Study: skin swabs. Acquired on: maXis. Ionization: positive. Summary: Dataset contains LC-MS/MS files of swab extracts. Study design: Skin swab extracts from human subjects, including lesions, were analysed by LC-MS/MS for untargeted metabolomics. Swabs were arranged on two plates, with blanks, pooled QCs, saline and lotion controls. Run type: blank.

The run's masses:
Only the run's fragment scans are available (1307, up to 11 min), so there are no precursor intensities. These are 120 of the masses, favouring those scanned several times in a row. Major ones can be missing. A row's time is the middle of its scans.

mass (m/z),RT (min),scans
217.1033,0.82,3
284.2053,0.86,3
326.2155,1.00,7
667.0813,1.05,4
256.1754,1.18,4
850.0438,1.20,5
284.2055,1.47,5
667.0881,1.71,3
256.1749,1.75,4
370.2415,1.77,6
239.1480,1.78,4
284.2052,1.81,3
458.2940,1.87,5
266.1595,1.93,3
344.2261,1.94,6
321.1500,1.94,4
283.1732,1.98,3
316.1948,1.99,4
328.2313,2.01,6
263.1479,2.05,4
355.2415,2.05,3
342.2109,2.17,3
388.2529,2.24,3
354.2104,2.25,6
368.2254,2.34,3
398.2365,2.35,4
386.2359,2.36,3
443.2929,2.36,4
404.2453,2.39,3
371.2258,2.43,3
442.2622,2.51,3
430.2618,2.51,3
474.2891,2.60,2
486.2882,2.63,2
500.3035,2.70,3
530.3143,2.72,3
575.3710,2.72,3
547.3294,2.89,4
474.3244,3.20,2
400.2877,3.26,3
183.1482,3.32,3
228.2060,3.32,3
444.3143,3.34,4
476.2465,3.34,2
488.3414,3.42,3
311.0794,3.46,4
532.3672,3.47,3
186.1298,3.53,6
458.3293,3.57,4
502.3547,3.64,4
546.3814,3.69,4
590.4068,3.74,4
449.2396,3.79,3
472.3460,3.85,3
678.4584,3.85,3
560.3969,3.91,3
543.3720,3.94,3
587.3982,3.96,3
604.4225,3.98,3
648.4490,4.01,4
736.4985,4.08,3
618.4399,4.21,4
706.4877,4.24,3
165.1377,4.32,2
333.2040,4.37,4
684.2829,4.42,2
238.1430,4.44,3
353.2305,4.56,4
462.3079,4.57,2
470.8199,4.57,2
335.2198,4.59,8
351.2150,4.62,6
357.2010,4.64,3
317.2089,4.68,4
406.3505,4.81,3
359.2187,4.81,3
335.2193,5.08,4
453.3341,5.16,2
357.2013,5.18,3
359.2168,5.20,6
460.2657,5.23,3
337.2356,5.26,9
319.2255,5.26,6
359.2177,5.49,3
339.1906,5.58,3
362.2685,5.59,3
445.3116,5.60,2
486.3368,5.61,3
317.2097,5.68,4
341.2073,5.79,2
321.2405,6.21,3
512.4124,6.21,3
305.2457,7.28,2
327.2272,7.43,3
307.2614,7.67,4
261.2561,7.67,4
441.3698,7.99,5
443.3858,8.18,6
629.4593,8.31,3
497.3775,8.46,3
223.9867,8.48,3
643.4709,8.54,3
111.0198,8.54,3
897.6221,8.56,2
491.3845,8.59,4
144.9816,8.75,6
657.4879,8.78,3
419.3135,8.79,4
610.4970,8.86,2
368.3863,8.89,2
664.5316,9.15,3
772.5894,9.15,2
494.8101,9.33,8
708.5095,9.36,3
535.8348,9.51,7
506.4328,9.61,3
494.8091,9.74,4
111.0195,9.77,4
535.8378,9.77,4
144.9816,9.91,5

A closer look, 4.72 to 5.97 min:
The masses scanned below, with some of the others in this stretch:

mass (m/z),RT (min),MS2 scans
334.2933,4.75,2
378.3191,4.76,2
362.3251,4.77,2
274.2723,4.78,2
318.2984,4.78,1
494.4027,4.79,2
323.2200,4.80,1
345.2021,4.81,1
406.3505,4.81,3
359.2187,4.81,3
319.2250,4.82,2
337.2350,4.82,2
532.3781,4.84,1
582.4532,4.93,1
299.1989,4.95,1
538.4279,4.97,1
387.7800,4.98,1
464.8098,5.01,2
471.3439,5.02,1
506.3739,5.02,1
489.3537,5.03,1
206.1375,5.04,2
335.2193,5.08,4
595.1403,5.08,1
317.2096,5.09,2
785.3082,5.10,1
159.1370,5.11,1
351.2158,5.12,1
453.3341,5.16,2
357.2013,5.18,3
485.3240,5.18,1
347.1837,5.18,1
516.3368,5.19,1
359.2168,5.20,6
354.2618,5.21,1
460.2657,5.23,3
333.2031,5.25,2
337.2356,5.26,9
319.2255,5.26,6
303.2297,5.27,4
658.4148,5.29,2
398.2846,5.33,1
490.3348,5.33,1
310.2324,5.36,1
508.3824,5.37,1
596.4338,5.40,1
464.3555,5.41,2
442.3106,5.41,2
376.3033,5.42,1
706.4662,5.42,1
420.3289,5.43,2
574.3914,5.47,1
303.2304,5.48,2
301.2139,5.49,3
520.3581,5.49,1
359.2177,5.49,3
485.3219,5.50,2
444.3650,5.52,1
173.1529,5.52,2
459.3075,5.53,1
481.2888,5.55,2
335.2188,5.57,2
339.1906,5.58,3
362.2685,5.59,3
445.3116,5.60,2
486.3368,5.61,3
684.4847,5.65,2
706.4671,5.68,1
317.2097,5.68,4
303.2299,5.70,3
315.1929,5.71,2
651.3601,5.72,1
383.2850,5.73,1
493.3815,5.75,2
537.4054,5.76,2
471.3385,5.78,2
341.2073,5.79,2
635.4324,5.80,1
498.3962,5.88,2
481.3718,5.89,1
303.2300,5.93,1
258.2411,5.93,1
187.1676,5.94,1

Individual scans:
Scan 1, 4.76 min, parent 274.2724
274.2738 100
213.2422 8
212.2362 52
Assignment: Tentatively Lauryldiethanolamine, CCCCCCCCCCCCN(CCO)CCO or a related isomer (C16H35NO2, [M+H]+). Confidence 0.66. Class: Organonitrogen compounds.
Fragment ions:
m/z 274.2738 C16H36NO2+ precursor
m/z 212.2362 C14H30N+ (loss of C2H6O2)

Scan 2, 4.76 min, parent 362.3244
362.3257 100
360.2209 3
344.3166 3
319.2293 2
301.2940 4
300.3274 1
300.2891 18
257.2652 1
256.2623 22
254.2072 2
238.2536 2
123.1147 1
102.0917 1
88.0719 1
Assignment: Tentatively 2-[2-[2-[2-(dodecylamino)ethoxy]ethoxy]ethoxy]ethanol, CCCCCCCCCCCCNCCOCCOCCOCCO or a related isomer (C20H43NO4, [M+H]+). This scan alone may not settle the call. Confidence 0.66.
Fragment ions:
m/z 362.3257 C20H44NO4+ precursor
m/z 344.3166 C20H42NO3+ (loss of H2O)
m/z 300.3274 C19H42NO+ (loss of CH2O3)
m/z 300.2891 C18H38NO2+ (loss of C2H6O2)
m/z 256.2623 C16H34NO+ (loss of C4H10O3)
m/z 102.0917 C5H12NO+

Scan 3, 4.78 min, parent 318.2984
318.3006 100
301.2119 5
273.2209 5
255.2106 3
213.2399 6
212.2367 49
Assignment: Tentative composition C18H40NO3+. Confidence 0.78.
Fragment ions:
m/z 318.3006 C18H40NO3+ precursor
m/z 212.2367 C14H30N+ (loss of C4H10O3)

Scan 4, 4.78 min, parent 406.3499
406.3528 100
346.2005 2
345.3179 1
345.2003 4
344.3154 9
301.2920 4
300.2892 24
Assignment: Tentatively CCCCCCCCCCCCN(CCO)CCOCCOCCOCCO or a related isomer (C22H47NO5, [M+H]+). This scan alone may not settle the call. Confidence 0.66.
Fragment ions:
m/z 406.3528 C22H48NO5+ precursor
m/z 344.3154 C20H42NO3+ (loss of C2H6O2)
m/z 300.2892 C18H38NO2+ (loss of C4H10O3)

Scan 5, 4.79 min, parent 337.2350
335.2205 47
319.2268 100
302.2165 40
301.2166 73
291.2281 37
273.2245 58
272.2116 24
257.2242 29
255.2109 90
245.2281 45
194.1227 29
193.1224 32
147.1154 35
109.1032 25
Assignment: Likely formula C20H32O4 ([M+H]+, ion C20H33O4+). Confidence 0.93.
Fragment ions:
m/z 319.2268 C20H31O3+ (loss of H2O)
m/z 301.2166 C20H29O2+ (loss of 2 H2O)
m/z 291.2281 C19H31O2+ (loss of CH2O2)
m/z 257.2242 C19H29+ (loss of CH4O4)
m/z 255.2109 C19H27+
m/z 245.2281 C18H29+ (loss of C2H4O4)
m/z 193.1224 C12H17O2+ (loss of C8H16O2)
m/z 147.1154 C11H15+ (loss of C9H18O4)

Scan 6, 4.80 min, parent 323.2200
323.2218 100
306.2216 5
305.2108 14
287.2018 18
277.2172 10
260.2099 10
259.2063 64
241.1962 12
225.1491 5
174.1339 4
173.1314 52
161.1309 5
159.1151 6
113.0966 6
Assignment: Likely formula C19H30O4 ([M+H]+, ion C19H31O4+). Confidence 0.79.
Fragment ions:
m/z 323.2218 C19H31O4+ precursor
m/z 305.2108 C19H29O3+ (loss of H2O)
m/z 287.2018 C19H27O2+ (loss of 2 H2O)
m/z 277.2172 C18H29O2+ (loss of CH2O2)
m/z 259.2063 C18H27O+ (loss of CH2O2 + H2O)
m/z 241.1962 C18H25+
m/z 225.1491 C13H21O3+ (loss of C6H10O)
m/z 173.1314 C13H17+ (loss of C6H14O4)
m/z 161.1309 C12H17+ (loss of C7H14O4)
m/z 159.1151 C12H15+ (loss of C7H16O4)
m/z 113.0966 C7H13O+

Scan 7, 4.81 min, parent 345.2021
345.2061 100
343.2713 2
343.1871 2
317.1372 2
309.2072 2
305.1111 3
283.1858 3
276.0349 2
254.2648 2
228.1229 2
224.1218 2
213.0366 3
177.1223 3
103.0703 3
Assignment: Elutes with scan 6, and the two masses fit one molecule, C19H30O4, as [M+H]+ there and [M+Na]+ here. The ion is then C19H30NaO4+.

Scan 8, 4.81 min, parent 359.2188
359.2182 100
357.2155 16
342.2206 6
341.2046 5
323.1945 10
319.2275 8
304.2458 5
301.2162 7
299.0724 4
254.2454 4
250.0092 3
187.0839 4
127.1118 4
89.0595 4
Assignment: Appears at about the same time as scan 5, and the two masses fit one molecule, C20H32O4, as [M+H]+ there and [M+Na]+ here. The ion is then C20H32NaO4+.

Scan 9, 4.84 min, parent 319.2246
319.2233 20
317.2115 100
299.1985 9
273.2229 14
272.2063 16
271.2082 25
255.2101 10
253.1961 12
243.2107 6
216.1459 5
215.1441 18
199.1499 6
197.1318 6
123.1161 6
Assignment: Appears at about the same time as scan 5, and the two masses fit one molecule, C20H32O4, as [M+H]+ there and [M+H-H2O]+ here. So this ion is probably C20H31O3+.

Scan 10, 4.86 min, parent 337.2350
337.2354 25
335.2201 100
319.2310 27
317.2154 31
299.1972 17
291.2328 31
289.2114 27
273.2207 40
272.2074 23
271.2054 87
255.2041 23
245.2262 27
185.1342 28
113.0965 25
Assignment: Tentative composition C20H33O4+.

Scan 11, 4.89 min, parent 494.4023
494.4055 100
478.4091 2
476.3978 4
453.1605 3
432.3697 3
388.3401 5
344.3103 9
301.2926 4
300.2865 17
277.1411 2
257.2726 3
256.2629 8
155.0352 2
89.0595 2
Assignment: Likely formula C26H55NO7 ([M+H]+, ion C26H56NO7+). This scan alone may not settle the call. Confidence 0.73.
Fragment ions:
m/z 494.4055 C26H56NO7+ precursor
m/z 476.3978 C26H54NO6+ (loss of H2O)
m/z 432.3697 C24H50NO5+ (loss of C2H6O2)
m/z 388.3401 C22H46NO4+ (loss of C4H10O3)
m/z 300.2865 C18H38NO2+ (loss of C8H18O5)
m/z 256.2629 C16H34NO+
m/z 155.0352 C7H7O4+

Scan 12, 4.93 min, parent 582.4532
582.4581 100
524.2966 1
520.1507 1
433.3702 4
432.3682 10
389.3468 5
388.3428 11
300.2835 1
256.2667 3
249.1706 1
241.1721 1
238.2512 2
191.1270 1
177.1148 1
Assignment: No confident match or formula.

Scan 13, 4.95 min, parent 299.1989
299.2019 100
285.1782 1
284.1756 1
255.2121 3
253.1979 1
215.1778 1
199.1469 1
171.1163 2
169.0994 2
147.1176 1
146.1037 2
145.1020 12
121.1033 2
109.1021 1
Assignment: Tentative composition C20H27O2+. Confidence 0.58.
Fragment ions:
m/z 299.2019 C20H27O2+ precursor
m/z 255.2121 C19H27+ (loss of CO2)
m/z 215.1778 C16H23+ (loss of C4H4O2)
m/z 199.1469 C15H19+ (loss of C5H8O2)
m/z 171.1163 C13H15+ (loss of C7H12O2)
m/z 169.0994 C13H13+ (loss of C7H14O2)
m/z 147.1176 C11H15+ (loss of C9H12O2)
m/z 145.1020 C11H13+ (loss of C9H14O2)
m/z 109.1021 C8H13+ (loss of C12H14O2)

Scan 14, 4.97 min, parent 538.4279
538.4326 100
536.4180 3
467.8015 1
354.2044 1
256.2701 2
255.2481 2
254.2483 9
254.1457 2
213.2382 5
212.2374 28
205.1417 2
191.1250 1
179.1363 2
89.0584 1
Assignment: Tentatively CCCCCCCCCCCCN(CCOCCOCCOCCO)CCOCCOCCOCCO or a related isomer (C28H59NO8, [M+H]+). This scan alone may not settle the call. Confidence 0.69.
Fragment ions:
m/z 538.4326 C28H60NO8+ precursor
m/z 254.2483 C16H32NO+
m/z 212.2374 C14H30N+
m/z 205.1417 C10H21O4+

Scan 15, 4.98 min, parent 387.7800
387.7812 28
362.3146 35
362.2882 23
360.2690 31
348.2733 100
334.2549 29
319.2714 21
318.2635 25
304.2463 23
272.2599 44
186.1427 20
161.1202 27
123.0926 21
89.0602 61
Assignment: Low-mass fragments fit 123.0926 C7H11N2+, 89.0602 C4H9O2+. Commonly read as 89.0602 (polyethylene glycol unit), though other structures fit.

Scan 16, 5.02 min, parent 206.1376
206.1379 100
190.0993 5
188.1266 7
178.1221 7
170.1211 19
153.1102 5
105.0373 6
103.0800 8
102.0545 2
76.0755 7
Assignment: The ion is C9H20NO4+.

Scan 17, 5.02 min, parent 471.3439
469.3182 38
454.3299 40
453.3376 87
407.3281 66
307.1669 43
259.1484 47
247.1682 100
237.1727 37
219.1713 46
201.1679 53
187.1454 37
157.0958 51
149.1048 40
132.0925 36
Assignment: Tentative composition C30H47O4+. Much of the strong signal is not assigned to this ion.

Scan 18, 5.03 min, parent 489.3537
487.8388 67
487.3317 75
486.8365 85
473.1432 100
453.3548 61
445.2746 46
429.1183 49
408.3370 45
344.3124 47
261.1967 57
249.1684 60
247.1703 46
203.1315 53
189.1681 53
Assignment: Tentative composition C30H49O5+. This scan alone may not settle the call. Much of the strong signal is not assigned to this ion.

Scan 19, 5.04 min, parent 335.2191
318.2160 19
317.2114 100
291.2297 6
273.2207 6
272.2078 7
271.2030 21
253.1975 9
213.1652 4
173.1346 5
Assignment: Likely formula C20H30O4 ([M+H]+, ion C20H31O4+). Confidence 0.84.
Fragment ions:
m/z 317.2114 C20H29O3+ (loss of H2O)
m/z 291.2297 C19H31O2+ (loss of CO2)
m/z 273.2207 C19H29O+ (loss of CH2O3)
m/z 271.2030 C19H27O+ (loss of CH2O2 + H2O)
m/z 253.1975 C19H25+
m/z 213.1652 C16H21+ (loss of C4H10O4)

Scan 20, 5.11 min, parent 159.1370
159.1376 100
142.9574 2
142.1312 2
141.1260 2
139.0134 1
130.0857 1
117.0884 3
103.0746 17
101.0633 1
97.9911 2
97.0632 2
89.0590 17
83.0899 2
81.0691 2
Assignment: Likely formula C9H18O2 ([M+H]+, ion C9H19O2+). Confidence 0.97.
Fragment ions:
m/z 159.1376 C9H19O2+ precursor
m/z 141.1260 C9H17O+ (loss of H2O)
m/z 103.0746 C5H11O2+ (loss of C4H8)
m/z 97.0632 C6H9O+
m/z 81.0691 C6H9+
Structure candidates for C9H18O2 [M+H]+, most likely first:
7-methyloctanoic acid, CC(C)CCCCCC(=O)O: 0.09
Perlargonic acid, CCCCCCCCC(=O)O: 0.06
4-Methyl-octanoic Acid, CCCCC(C)CCC(=O)O: 0.05
2-methyloctanoic acid, CCCCCCC(C)C(=O)O: 0.04
6-methyloctanoic acid, CCC(C)CCCCC(=O)O: 0.04
other: 0.72

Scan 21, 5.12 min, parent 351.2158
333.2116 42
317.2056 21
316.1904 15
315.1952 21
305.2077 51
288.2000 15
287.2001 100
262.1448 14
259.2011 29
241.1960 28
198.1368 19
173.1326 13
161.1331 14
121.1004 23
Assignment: The ion is C20H31O5+. Confidence 0.98.
Fragment ions:
m/z 315.1952 C20H27O3+ (loss of 2 H2O)
m/z 305.2077 C19H29O3+ (loss of CH2O2)
m/z 287.2001 C19H27O2+ (loss of CH2O2 + H2O)
m/z 241.1960 C18H25+ (loss of C2H6O5)
m/z 173.1326 C13H17+ (loss of C7H14O5)
m/z 161.1331 C12H17+ (loss of C8H14O5)
m/z 121.1004 C9H13+

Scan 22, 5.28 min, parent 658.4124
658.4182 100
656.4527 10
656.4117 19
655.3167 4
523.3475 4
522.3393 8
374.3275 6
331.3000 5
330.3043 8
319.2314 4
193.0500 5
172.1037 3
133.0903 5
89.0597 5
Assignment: Low-mass fragments fit 89.0597 C4H9O2+. Commonly read as 89.0597 (polyethylene glycol unit), though other structures fit.

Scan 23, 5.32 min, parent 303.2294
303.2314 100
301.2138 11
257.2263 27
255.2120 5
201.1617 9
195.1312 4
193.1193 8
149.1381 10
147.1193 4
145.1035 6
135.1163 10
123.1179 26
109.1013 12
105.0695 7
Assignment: The ion is C20H31O2+. Confidence 0.98. Class: Prenol lipids.
Fragment ions:
m/z 303.2314 C20H31O2+ precursor
m/z 257.2263 C19H29+ (loss of CH2O2)
m/z 255.2120 C19H27+ (loss of CH4O2)
m/z 201.1617 C15H21+ (loss of C5H10O2)
m/z 135.1163 C10H15+ (loss of C10H16O2)
m/z 123.1179 C9H15+ (loss of C11H16O2)
m/z 109.1013 C8H13+ (loss of C12H18O2)
m/z 105.0695 C8H9+ (loss of C12H22O2)

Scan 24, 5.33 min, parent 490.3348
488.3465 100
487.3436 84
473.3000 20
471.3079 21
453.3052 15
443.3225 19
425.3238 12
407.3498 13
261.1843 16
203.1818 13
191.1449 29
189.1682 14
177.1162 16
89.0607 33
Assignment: Low-mass fragments fit 89.0607 C4H9O2+. Commonly read as 89.0607 (polyethylene glycol unit), though other structures fit.

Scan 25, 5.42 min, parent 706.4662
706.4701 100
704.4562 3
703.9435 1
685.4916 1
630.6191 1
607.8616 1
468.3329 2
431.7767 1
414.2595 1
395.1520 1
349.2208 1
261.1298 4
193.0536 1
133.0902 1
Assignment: Tentative formulas, best first: C43H64NO7+ 0.12.

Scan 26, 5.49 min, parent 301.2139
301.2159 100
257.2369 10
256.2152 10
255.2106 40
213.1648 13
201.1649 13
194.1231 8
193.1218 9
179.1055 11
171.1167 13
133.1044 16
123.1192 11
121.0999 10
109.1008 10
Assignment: The ion is C20H29O2+. Confidence 0.96.
Fragment ions:
m/z 301.2159 C20H29O2+ precursor
m/z 255.2106 C19H27+ (loss of CH2O2)
m/z 213.1648 C16H21+ (loss of C4H8O2)
m/z 201.1649 C15H21+ (loss of C5H8O2)
m/z 193.1218 C12H17O2+ (loss of C8H12)
m/z 179.1055 C11H15O2+ (loss of C9H14)
m/z 171.1167 C13H15+ (loss of C7H14O2)
m/z 121.0999 C9H13+ (loss of C11H16O2)
m/z 109.1008 C8H13+ (loss of C12H16O2)

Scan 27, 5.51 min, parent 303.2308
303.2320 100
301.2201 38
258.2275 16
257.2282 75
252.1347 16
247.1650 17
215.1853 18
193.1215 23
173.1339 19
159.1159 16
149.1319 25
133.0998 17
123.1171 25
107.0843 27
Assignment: The ion is C20H31O2+. Confidence 0.98.
Fragment ions:
m/z 303.2320 C20H31O2+ precursor
m/z 257.2282 C19H29+ (loss of CH2O2)
m/z 193.1215 C12H17O2+ (loss of C8H14)
m/z 173.1339 C13H17+ (loss of C7H14O2)
m/z 159.1159 C12H15+ (loss of C8H16O2)
m/z 149.1319 C11H17+ (loss of C9H14O2)
m/z 133.0998 C10H13+ (loss of C10H18O2)
m/z 123.1171 C9H15+ (loss of C11H16O2)
m/z 107.0843 C8H11+ (loss of C12H20O2)

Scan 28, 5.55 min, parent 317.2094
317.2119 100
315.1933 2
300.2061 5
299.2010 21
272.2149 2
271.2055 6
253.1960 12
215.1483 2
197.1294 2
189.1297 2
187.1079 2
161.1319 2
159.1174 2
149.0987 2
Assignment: The ion is C20H29O3+. Confidence 0.99.
Fragment ions:
m/z 317.2119 C20H29O3+ precursor
m/z 299.2010 C20H27O2+ (loss of H2O)
m/z 271.2055 C19H27O+ (loss of CH2O2)
m/z 253.1960 C19H25+ (loss of CH2O2 + H2O)
m/z 161.1319 C12H17+ (loss of C8H12O3)
m/z 159.1174 C12H15+ (loss of C8H14O3)

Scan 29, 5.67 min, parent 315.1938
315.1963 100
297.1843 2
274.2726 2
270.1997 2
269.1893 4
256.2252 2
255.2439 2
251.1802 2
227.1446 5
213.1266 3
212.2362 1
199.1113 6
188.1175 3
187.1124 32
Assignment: Formula C20H26O3, ion [M+H]+. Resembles 1,4a-dimethyl-9-oxo-7-propan-2-yl-3,4,10,10a-tetrahydro-2H-phenanthrene-1-carboxylic acid (O=C(O)C1(C)CCCC2(C)c3ccc(C(C)C)cc3C(=O)CC12) but not peak for peak; possibly an isomer.
Fragment ions:
m/z 315.1963 C20H27O3+ precursor
m/z 269.1893 C19H25O+ (loss of CH2O2)
m/z 251.1802 C19H23+ (loss of CH2O2 + H2O)
m/z 227.1446 C16H19O+ (loss of C4H8O2)
m/z 213.1266 C15H17O+ (loss of C5H10O2)
m/z 199.1113 C14H15O+ (loss of C6H12O2)
m/z 187.1124 C13H15O+ (loss of C7H12O2)

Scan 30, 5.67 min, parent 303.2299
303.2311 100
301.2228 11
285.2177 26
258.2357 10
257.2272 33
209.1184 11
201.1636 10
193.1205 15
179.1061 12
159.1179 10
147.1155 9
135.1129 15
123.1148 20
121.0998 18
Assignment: The ion is C20H31O2+. Confidence 0.99. Class: Prenol lipids.
Fragment ions:
m/z 303.2311 C20H31O2+ precursor
m/z 285.2177 C20H29O+ (loss of H2O)
m/z 257.2272 C19H29+ (loss of CH2O2)
m/z 201.1636 C15H21+ (loss of C5H10O2)
m/z 193.1205 C12H17O2+ (loss of C8H14)
m/z 179.1061 C11H15O2+ (loss of C9H16)
m/z 159.1179 C12H15+ (loss of C8H16O2)
m/z 147.1155 C11H15+ (loss of C9H16O2)
m/z 123.1148 C9H15+ (loss of C11H16O2)
m/z 121.0998 C9H13+ (loss of C11H18O2)

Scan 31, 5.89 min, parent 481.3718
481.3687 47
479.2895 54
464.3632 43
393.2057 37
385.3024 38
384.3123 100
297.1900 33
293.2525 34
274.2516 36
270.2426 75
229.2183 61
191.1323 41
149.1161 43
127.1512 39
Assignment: Low-mass fragments fit 149.1161 C7H17O3+.

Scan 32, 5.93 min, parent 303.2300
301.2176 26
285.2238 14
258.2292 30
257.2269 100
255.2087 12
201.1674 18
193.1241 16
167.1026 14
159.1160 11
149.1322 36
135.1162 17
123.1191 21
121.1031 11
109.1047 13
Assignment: The ion is C20H31O2+. Confidence 0.99. Class: Prenol lipids.
Fragment ions:
m/z 285.2238 C20H29O+ (loss of H2O)
m/z 257.2269 C19H29+ (loss of CH2O2)
m/z 255.2087 C19H27+ (loss of CH4O2)
m/z 193.1241 C12H17O2+ (loss of C8H14)
m/z 159.1160 C12H15+ (loss of C8H16O2)
m/z 149.1322 C11H17+ (loss of C9H14O2)
m/z 135.1162 C10H15+ (loss of C10H16O2)

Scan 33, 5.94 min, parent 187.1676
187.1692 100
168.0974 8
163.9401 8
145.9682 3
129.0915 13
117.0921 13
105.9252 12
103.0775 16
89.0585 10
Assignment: Tentative composition C11H23O2+. This scan alone may not settle the call.

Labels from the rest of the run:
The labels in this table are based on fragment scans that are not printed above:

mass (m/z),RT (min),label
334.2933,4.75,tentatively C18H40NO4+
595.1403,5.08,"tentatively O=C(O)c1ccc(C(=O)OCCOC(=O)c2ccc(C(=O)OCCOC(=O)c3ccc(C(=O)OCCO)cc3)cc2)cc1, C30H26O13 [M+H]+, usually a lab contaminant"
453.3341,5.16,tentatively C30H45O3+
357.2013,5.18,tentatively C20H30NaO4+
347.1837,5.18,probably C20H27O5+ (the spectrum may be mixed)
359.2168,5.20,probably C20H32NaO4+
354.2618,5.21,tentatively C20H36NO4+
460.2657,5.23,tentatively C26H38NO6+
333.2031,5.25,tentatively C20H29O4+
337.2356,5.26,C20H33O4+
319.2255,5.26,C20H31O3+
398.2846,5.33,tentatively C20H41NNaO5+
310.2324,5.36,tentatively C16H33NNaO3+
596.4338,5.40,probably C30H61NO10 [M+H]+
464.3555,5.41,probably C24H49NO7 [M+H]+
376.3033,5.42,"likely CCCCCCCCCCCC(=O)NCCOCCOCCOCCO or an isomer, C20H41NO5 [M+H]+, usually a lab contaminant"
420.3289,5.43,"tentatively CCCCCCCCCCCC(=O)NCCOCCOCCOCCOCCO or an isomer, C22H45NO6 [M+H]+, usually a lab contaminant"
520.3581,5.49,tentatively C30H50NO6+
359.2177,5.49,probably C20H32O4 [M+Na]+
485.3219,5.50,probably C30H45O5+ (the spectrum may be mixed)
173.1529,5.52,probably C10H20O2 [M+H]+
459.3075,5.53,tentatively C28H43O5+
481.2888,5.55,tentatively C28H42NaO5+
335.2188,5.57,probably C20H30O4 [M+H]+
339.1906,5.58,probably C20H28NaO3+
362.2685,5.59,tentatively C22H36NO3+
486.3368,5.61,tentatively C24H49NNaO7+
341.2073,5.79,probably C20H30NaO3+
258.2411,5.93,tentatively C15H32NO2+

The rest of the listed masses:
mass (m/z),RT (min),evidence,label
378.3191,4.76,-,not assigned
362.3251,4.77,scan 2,"tentatively 2-[2-[2-[2-(dodecylamino)ethoxy]ethoxy]ethoxy]ethanol or an isomer, C20H43NO4 [M+H]+, usually a lab contaminant"
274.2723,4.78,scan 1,"tentatively Lauryldiethanolamine or an isomer, C16H35NO2 [M+H]+, usually a lab contaminant"
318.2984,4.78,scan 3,tentatively C18H40NO3+
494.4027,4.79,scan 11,probably C26H55NO7 [M+H]+
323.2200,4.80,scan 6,probably C19H30O4 [M+H]+
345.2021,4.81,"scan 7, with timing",probably [M+Na]+ of the molecule that gives 323.2200 (C19H30O4)
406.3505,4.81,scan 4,"tentatively CCCCCCCCCCCCN(CCO)CCOCCOCCOCCO or an isomer, C22H47NO5 [M+H]+, usually a lab contaminant"
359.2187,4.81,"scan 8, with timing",probably [M+Na]+ of the molecule that gives 337.2350 (C20H32O4)
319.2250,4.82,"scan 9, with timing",probably [M+H-H2O]+ of the molecule that gives 337.2350 (C20H32O4)
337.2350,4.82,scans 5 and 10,probably C20H32O4 [M+H]+
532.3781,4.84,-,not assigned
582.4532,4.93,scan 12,not assigned
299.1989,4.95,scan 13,tentatively C20H27O2+
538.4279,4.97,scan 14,"tentatively CCCCCCCCCCCCN(CCOCCOCCOCCO)CCOCCOCCOCCO or an isomer, C28H59NO8 [M+H]+, usually a lab contaminant"
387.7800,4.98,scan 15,not assigned
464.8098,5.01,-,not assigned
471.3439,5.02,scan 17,tentatively C30H47O4+ (the spectrum may be mixed)
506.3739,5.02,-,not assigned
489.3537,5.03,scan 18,tentatively C30H49O5+ (the spectrum may be mixed)
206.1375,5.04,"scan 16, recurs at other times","probably C9H20NO4+ (perhaps background, or a peak's tail)"
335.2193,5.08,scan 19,probably C20H30O4 [M+H]+
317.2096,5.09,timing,probably [M+H-H2O]+ of the molecule that gives 335.2193 (C20H30O4)
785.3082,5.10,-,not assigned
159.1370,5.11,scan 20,probably C9H18O2 [M+H]+
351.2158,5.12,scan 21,C20H31O5+
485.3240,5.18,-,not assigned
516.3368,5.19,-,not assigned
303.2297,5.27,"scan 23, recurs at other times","C20H31O2+ (perhaps background, or a peak's tail)"
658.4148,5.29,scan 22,not assigned
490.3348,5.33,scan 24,not assigned
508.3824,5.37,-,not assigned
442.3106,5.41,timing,"probably [M+Na]+ of the molecule that gives 420.3289 (tentatively CCCCCCCCCCCC(=O)NCCOCCOCCOCCOCCO or an isomer), usually a lab contaminant"
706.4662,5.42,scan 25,not assigned
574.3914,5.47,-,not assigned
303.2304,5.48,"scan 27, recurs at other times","C20H31O2+ (perhaps background, or a peak's tail)"
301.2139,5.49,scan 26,C20H29O2+
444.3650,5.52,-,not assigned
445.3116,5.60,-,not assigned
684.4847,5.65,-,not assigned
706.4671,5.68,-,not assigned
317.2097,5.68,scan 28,C20H29O3+
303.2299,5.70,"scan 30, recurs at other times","C20H31O2+ (perhaps background, or a peak's tail)"
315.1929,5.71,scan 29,"tentatively 1,4a-dimethyl-9-oxo-7-propan-2-yl-3,4,10,10a-tetrahydro-2H-phenanthrene-1-carboxylic acid or an isomer, C20H26O3 [M+H]+"
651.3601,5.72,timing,probably [2M+Na]+ of the molecule that gives 315.1929 (C20H26O3)
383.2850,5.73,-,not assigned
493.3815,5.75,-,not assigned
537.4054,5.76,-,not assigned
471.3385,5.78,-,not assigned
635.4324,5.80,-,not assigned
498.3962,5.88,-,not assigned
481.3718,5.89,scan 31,not assigned
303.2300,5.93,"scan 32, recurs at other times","C20H31O2+ (perhaps background, or a peak's tail)"
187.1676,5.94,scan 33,tentatively C11H23O2+

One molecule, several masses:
- At 4.80 min, 2 masses probably come from one molecule, C19H30O4: 323.2200 [M+H]+ and 345.2021 [M+Na]+.
- At 4.82 min, 3 masses probably come from one molecule, C20H32O4: 337.2350 [M+H]+, 359.2187 [M+Na]+ and 319.2250 [M+H-H2O]+.
- At 5.08 min, 2 masses probably come from one molecule, C20H30O4: 335.2193 [M+H]+ and 317.2096 [M+H-H2O]+.
- At 5.43 min, 2 masses probably come from one molecule, tentatively CCCCCCCCCCCC(=O)NCCOCCOCCOCCOCCO or an isomer (C22H45NO6), usually a lab contaminant: 420.3289 [M+H]+ and 442.3106 [M+Na]+.
- At 5.71 min, 2 masses probably come from one molecule, tentatively 1,4a-dimethyl-9-oxo-7-propan-2-yl-3,4,10,10a-tetrahydro-2H-phenanthrene-1-carboxylic acid or an isomer (C20H26O3): 315.1929 [M+H]+ and 651.3601 [2M+Na]+.